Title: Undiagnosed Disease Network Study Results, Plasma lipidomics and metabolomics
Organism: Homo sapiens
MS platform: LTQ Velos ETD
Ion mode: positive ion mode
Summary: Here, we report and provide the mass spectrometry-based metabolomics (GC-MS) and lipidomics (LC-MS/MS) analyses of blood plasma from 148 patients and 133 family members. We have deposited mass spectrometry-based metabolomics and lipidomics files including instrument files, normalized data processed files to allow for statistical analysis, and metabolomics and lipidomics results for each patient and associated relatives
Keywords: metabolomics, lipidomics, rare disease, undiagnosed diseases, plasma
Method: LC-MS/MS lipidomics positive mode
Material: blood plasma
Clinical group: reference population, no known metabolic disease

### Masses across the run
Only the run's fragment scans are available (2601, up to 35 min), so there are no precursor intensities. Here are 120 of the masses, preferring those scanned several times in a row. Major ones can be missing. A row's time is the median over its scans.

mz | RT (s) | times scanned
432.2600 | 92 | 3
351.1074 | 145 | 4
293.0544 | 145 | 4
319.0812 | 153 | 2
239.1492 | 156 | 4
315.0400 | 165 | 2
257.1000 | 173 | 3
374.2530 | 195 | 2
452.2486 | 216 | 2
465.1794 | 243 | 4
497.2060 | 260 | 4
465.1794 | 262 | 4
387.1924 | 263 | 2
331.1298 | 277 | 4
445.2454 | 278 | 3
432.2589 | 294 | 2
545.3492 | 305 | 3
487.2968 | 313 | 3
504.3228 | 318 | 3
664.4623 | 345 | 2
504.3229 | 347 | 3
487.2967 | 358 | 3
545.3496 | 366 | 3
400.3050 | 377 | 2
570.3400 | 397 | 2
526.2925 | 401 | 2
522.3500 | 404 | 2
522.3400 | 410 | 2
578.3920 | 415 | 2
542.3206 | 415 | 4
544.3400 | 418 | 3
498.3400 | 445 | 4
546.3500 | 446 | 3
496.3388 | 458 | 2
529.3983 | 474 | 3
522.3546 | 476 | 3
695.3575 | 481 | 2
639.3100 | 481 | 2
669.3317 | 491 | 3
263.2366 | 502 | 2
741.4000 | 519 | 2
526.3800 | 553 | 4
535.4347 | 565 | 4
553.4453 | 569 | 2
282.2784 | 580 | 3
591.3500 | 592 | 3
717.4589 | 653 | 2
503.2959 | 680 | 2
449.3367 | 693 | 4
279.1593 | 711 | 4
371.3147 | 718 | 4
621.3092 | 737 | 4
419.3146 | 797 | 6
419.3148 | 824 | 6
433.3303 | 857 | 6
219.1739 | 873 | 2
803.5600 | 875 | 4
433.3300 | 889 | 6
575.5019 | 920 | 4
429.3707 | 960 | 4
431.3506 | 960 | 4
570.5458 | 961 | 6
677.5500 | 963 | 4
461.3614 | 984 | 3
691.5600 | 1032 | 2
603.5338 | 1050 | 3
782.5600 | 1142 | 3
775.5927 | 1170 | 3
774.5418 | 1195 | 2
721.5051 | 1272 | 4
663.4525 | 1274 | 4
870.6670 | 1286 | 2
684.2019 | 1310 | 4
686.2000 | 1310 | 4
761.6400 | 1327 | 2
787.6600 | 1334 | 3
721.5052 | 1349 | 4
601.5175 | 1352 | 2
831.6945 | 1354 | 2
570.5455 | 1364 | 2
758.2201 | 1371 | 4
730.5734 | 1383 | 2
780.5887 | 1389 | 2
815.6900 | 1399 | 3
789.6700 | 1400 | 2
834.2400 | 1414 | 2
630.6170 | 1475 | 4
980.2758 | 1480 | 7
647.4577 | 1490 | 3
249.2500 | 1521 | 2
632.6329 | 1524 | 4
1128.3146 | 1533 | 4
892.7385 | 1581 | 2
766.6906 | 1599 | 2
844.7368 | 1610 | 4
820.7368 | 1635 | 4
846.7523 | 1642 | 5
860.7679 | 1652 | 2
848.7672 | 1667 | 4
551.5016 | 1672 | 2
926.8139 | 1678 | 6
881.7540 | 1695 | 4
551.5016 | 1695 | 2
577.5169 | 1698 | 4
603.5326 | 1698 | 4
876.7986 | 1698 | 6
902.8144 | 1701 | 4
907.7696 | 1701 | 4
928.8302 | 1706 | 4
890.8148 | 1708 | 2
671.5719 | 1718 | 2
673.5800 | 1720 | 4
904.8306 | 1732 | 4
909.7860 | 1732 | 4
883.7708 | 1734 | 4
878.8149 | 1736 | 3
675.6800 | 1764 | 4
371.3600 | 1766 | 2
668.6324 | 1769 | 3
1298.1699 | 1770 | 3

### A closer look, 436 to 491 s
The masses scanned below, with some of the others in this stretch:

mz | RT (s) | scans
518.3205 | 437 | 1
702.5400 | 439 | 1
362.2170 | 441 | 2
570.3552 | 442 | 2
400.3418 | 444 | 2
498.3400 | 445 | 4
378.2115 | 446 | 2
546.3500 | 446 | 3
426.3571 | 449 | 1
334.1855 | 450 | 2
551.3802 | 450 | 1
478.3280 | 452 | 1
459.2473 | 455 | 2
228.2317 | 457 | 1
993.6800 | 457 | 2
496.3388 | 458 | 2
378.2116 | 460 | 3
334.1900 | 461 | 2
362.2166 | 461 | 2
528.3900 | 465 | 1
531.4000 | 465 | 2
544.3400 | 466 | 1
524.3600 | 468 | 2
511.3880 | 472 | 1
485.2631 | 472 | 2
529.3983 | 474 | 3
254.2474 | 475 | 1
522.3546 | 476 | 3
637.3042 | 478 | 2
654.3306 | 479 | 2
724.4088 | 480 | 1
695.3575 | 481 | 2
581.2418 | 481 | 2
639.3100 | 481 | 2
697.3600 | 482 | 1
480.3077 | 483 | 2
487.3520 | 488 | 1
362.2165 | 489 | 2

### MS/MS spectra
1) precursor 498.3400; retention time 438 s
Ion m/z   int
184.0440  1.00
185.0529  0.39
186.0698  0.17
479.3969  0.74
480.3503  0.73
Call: Best ion formula, uncertain: C27H48NO7+. This scan alone may not settle the call. Some main peaks are unassigned, so the spectrum may be mixed.

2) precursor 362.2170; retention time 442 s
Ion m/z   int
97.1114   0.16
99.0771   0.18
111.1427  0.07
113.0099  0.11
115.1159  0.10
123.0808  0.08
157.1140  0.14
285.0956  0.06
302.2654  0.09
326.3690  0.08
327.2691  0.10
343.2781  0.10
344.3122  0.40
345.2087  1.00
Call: Composition C17H32NO7+; not identified further. This scan alone may not settle the call. Some main peaks are unassigned, so the spectrum may be mixed.

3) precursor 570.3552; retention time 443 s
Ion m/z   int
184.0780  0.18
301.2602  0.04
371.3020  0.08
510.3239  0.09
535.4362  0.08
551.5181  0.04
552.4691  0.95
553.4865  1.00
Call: Composition C30H53NO7P+; not identified further. This scan alone may not settle the call. Some main peaks are unassigned, so the spectrum may be mixed.

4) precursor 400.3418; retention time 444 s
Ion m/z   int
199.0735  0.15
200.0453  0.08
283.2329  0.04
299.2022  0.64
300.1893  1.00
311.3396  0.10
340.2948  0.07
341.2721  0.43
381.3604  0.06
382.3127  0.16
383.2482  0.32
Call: Best ion formula, uncertain: C23H46NO4+. Some main peaks are unassigned, so the spectrum may be mixed.

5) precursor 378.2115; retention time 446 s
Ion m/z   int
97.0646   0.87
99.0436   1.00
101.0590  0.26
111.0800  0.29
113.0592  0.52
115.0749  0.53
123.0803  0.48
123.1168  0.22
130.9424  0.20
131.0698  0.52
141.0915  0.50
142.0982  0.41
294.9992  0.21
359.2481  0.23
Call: Best ion formula, uncertain: C17H32NO8+. The call may need more than this one scan.
Peaks: 97.0646 C6H9O+ | 99.0436 C5H7O2+ | 101.0590 C5H9O2+ | 111.0800 C7H11O+ | 113.0592 C6H9O2+ | 115.0749 C6H11O2+ | 123.0803 C8H11O+ | 123.1168 C9H15+ | 131.0698 C6H11O3+ | 141.0915 C8H13O2+

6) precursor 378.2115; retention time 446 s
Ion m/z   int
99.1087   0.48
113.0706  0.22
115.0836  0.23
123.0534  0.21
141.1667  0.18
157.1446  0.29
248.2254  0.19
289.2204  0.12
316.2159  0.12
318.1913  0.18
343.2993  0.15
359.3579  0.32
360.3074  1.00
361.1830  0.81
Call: Losses from the precursor: C2H4O2 to 318.1913. Fragments with one fitting formula: 157.1446 C7H17N4+, 113.0706 C5H9N2O+.

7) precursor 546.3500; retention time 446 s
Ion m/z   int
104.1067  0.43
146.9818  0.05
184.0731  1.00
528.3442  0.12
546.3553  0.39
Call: Fragments with one fitting formula: 104.1067 C5H14NO+. Commonly read as 104.1067 (choline), though other structures fit. Formula candidates: C26H54NNaO7P+, score 0.40.

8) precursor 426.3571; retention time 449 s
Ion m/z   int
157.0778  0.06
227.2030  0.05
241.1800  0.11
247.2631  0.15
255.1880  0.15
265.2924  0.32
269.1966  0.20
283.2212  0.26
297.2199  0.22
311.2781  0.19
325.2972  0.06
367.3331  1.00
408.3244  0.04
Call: Best ion formula, uncertain: C25H48NO4+. This scan alone may not settle the call.

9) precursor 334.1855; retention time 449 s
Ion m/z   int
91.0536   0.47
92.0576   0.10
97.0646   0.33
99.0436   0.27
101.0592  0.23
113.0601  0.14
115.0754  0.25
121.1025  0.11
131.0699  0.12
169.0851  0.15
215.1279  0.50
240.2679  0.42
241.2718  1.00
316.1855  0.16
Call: Ion C15H28NO7+, likely [M+NH4]+ of C15H24O7; structure open. This scan alone may not settle the call.
Peaks: 91.0536 C7H7+ | 97.0646 C6H9O+ | 99.0436 C5H7O2+ | 101.0592 C5H9O2+ | 113.0601 C6H9O2+ | 115.0754 C6H11O2+ | 131.0699 C6H11O3+ | 169.0851 C9H13O3+ | 215.1279 C11H19O4+

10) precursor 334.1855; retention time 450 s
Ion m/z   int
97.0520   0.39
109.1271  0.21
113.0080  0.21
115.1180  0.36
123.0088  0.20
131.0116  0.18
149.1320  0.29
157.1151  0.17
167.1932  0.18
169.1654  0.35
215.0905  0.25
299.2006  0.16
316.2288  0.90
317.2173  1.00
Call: Best ion formula, uncertain: C15H28NO7+. This scan alone may not settle the call.

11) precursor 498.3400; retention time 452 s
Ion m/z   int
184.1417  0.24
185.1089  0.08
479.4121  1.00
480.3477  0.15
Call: Best ion formula, uncertain: C27H48NO7+. This scan alone may not settle the call. Some main peaks are unassigned, so the spectrum may be mixed.

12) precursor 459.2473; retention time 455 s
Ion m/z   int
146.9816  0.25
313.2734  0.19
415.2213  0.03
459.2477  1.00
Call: [M+Na]+ of C21H41O7P; a weak lead is C=COP(=O)(O)OCC(O)COC(=O)CCCCCCCCCCCCCCC or something close to it. Class: Glycerophospholipids.
Possible structures for C21H41O7P [M+Na]+ (probability): 0.25 C=COP(=O)(O)OCC(O)COC(=O)CCCCCCCCCCCCCCC | 0.10 CCCCCCCCCCCCCCCC(=O)OCC(O)COP1(=O)OCCO1 (in silico) | 0.65 other
Peaks: 146.9816 C2H5NaO4P+ | 313.2734 C19H37O3+ | 415.2213 C19H37NaO6P+ (loss of C2H4O) | 459.2477 precursor

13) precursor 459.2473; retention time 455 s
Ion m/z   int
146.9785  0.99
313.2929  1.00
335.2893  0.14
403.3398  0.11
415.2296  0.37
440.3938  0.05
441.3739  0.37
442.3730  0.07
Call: Best ion formula, uncertain: C21H41NaO7P+. This scan alone may not settle the call.

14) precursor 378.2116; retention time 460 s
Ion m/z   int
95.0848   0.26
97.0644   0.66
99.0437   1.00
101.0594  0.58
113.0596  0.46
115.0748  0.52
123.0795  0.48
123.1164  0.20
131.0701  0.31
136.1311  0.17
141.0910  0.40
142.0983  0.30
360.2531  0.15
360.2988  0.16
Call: Best ion formula, uncertain: C17H32NO8+. The call may need more than this one scan.
Peaks: 95.0848 C7H11+ | 97.0644 C6H9O+ | 99.0437 C5H7O2+ | 101.0594 C5H9O2+ | 113.0596 C6H9O2+ | 115.0748 C6H11O2+ | 123.0795 C8H11O+ | 123.1164 C9H15+ | 131.0701 C6H11O3+ | 141.0910 C8H13O2+

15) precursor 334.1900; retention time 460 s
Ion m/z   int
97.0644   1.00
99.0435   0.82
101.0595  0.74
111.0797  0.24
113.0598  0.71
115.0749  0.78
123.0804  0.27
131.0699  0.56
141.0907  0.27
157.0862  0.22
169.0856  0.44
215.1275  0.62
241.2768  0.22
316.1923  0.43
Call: Fragments with one fitting formula: 157.0862 C8H13O3+, 141.0907 C8H13O2+, 131.0699 C6H11O3+, 123.0804 C8H11O+, 115.0749 C6H11O2+, 113.0598 C6H9O2+, 101.0595 C5H9O2+.

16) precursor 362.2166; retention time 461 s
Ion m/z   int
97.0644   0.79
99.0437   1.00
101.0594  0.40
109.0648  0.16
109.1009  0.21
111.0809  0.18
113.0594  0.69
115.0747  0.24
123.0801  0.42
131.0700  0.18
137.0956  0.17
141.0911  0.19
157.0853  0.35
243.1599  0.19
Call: Ion C17H32NO7+, likely [M+NH4]+ of C17H28O7; structure open.
Peaks: 97.0644 C6H9O+ | 99.0437 C5H7O2+ | 101.0594 C5H9O2+ | 109.0648 C7H9O+ | 109.1009 C8H13+ | 111.0809 C7H11O+ | 113.0594 C6H9O2+ | 115.0747 C6H11O2+ | 123.0801 C8H11O+ | 131.0700 C6H11O3+ | 137.0956 C9H13O+ | 141.0911 C8H13O2+ | 157.0853 C8H13O3+

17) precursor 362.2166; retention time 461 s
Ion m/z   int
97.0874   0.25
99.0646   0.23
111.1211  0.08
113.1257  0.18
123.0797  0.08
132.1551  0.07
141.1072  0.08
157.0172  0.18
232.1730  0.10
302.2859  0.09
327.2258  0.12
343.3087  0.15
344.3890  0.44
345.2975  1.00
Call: Composition C17H32NO7+; not identified further. This scan alone may not settle the call. Some main peaks are unassigned, so the spectrum may be mixed.

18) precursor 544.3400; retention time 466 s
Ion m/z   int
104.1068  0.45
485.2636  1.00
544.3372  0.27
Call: Probably LPC 20:4, C28H50NO7P, as [M+H]+.
Peaks: 104.1068 C5H14NO+ | 485.2636 C25H42O7P+ (loss of C3H9N) | 544.3372 precursor

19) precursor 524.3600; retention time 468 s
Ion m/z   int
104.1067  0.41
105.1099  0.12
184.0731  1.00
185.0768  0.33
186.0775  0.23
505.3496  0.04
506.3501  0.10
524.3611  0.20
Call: Composition C26H53NO7P+; not identified further. Class: Glycerophospholipids. What was isolated is the M+2 isotope of that ion.

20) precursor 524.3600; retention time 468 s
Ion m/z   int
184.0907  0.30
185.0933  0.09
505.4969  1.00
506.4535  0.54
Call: Best ion formula, uncertain: C26H53NO7P+. What was isolated is the M+2 isotope of that ion.

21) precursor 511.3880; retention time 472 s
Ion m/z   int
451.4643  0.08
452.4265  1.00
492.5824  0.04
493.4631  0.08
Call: Best ion formula, uncertain: C32H51N2O3+. Another ion of the same compound would help confirm this.

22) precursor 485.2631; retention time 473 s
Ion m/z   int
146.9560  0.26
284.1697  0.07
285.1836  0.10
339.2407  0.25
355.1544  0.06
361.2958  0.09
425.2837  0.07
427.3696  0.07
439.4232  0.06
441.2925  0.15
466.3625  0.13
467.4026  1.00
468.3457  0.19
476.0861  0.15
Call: Composition C23H43NaO7P+; not identified further. This scan alone may not settle the call.

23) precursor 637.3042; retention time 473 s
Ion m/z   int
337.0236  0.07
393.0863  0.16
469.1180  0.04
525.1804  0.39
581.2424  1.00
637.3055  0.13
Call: Best ion formula, uncertain: C33H51O8P2+. Another ion of the same compound would help confirm this.
Peaks: 337.0236 C11H15O8P2+ | 393.0863 C15H23O8P2+ | 469.1180 C21H27O8P2+ | 525.1804 C25H35O8P2+ | 581.2424 C29H43O8P2+ (loss of C4H8) | 637.3055 precursor

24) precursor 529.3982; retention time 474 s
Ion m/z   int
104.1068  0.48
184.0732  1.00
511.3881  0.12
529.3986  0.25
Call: Losses from the precursor: H2O to 511.3881. Formula candidates: C32H53N2O4+, score 0.82; C25H58N2O7P+, score 0.15. Top candidate: [M+H]+ of C32H52N2O4. Under C32H53N2O4+: assigned ions: 511.3881 C32H51N2O3+, 104.1068 C5H14NO+.

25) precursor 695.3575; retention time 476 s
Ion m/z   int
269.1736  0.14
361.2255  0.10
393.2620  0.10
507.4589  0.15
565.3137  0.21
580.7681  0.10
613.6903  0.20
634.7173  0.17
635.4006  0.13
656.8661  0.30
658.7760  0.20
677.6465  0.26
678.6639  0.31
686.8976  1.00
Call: Best ion formula, uncertain: C35H57N2O8P2+. Another ion of the same compound would help confirm this. Some main peaks are unassigned, so the spectrum may be mixed.

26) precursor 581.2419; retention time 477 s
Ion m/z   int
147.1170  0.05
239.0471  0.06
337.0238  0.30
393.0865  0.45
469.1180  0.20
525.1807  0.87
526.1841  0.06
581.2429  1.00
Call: Losses from the precursor: C4H8 to 525.1807. Fragments with one fitting formula: 147.1170 C11H15+.

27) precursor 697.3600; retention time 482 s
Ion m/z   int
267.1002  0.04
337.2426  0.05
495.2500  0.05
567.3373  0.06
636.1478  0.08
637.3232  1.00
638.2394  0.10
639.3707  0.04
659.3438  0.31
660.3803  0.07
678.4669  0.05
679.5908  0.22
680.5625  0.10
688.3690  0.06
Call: Not annotated.

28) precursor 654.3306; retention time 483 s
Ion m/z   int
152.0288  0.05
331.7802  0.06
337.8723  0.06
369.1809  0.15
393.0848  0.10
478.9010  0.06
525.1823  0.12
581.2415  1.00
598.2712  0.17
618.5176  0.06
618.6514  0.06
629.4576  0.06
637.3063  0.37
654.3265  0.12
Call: Ion C33H54NO8P2+, likely [M+NH4]+ of C33H50O8P2; structure open. This scan alone may not settle the call.
Possible structures for C33H50O8P2 [M+NH4]+ (probability): 0.28 CC(C)(C)c1ccc(OP2(=O)OCC3(CO2)COP(=O)(Oc2ccc(C(C)(C)C)cc2C(C)(C)C)OC3)c(C(C)(C)C)c1 | 0.72 other
Peaks: 369.1809 C19H30O5P+ | 393.0848 C15H23O8P2+ | 581.2415 C29H43O8P2+ (loss of C4H11N) | 637.3063 C33H51O8P2+ (loss of NH3) | 654.3265 precursor

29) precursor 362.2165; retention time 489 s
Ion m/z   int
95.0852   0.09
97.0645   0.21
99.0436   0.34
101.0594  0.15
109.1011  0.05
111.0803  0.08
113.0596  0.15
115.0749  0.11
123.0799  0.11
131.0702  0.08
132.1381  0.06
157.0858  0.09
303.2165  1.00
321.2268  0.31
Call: Ion C17H32NO7+, likely [M+NH4]+ of C17H28O7; structure open. This scan alone may not settle the call.
Peaks: 95.0852 C7H11+ | 97.0645 C6H9O+ | 99.0436 C5H7O2+ | 101.0594 C5H9O2+ | 109.1011 C8H13+ | 111.0803 C7H11O+ | 113.0596 C6H9O2+ | 115.0749 C6H11O2+ | 123.0799 C8H11O+ | 131.0702 C6H11O3+ | 157.0858 C8H13O3+ | 303.2165 C16H31O5+ (loss of CHNO2)

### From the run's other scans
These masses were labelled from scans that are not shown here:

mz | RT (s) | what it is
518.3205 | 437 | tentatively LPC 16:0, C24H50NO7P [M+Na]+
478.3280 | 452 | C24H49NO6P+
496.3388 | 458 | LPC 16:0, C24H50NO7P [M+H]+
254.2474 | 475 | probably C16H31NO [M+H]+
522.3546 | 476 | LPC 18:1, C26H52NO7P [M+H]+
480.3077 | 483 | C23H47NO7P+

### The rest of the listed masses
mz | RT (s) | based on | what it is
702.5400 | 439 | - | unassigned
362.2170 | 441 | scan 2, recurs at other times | probably C17H32NO7+ (the spectrum may be mixed) (perhaps background, or a peak's tail)
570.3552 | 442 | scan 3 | probably C30H53NO7P+ (the spectrum may be mixed)
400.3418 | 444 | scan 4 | tentatively C23H46NO4+ (the spectrum may be mixed)
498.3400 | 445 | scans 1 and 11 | tentatively C27H48NO7+ (the spectrum may be mixed)
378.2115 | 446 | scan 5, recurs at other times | tentatively C17H32NO8+ (perhaps background, or a peak's tail)
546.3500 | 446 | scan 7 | unassigned
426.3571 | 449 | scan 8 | tentatively C25H48NO4+
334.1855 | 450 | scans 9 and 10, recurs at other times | probably C15H24O7 [M+NH4]+ (perhaps background, or a peak's tail)
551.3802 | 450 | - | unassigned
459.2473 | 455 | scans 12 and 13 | tentatively C=COP(=O)(O)OCC(O)COC(=O)CCCCCCCCCCCCCCC or an isomer, C21H41O7P [M+Na]+
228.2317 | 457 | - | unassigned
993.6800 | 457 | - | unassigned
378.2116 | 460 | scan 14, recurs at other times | tentatively C17H32NO8+ (perhaps background, or a peak's tail)
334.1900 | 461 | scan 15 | unassigned
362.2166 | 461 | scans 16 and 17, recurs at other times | probably C17H28O7 [M+NH4]+ (perhaps background, or a peak's tail)
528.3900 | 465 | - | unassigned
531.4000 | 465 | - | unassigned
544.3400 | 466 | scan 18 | likely LPC 20:4, C28H50NO7P [M+H]+
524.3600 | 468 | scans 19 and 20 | perhaps an isotope peak of C26H53NO7P+
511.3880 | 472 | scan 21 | tentatively C32H51N2O3+
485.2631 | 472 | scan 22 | probably C23H43NaO7P+
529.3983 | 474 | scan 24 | unassigned
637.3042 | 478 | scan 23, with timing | probably [M+H]+ of the molecule that gives 654.3306 (C33H50O8P2)
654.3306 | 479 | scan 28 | probably C33H50O8P2 [M+NH4]+
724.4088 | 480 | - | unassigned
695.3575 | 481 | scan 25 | tentatively C35H57N2O8P2+ (the spectrum may be mixed)
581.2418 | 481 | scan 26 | unassigned
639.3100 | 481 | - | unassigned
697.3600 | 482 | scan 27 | unassigned
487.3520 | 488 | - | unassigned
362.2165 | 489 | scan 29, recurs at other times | probably C17H28O7 [M+NH4]+ (perhaps background, or a peak's tail)

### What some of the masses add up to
- At 479 s, 2 masses probably come from one molecule, C33H50O8P2: 654.3306 [M+NH4]+ and 637.3042 [M+H]+.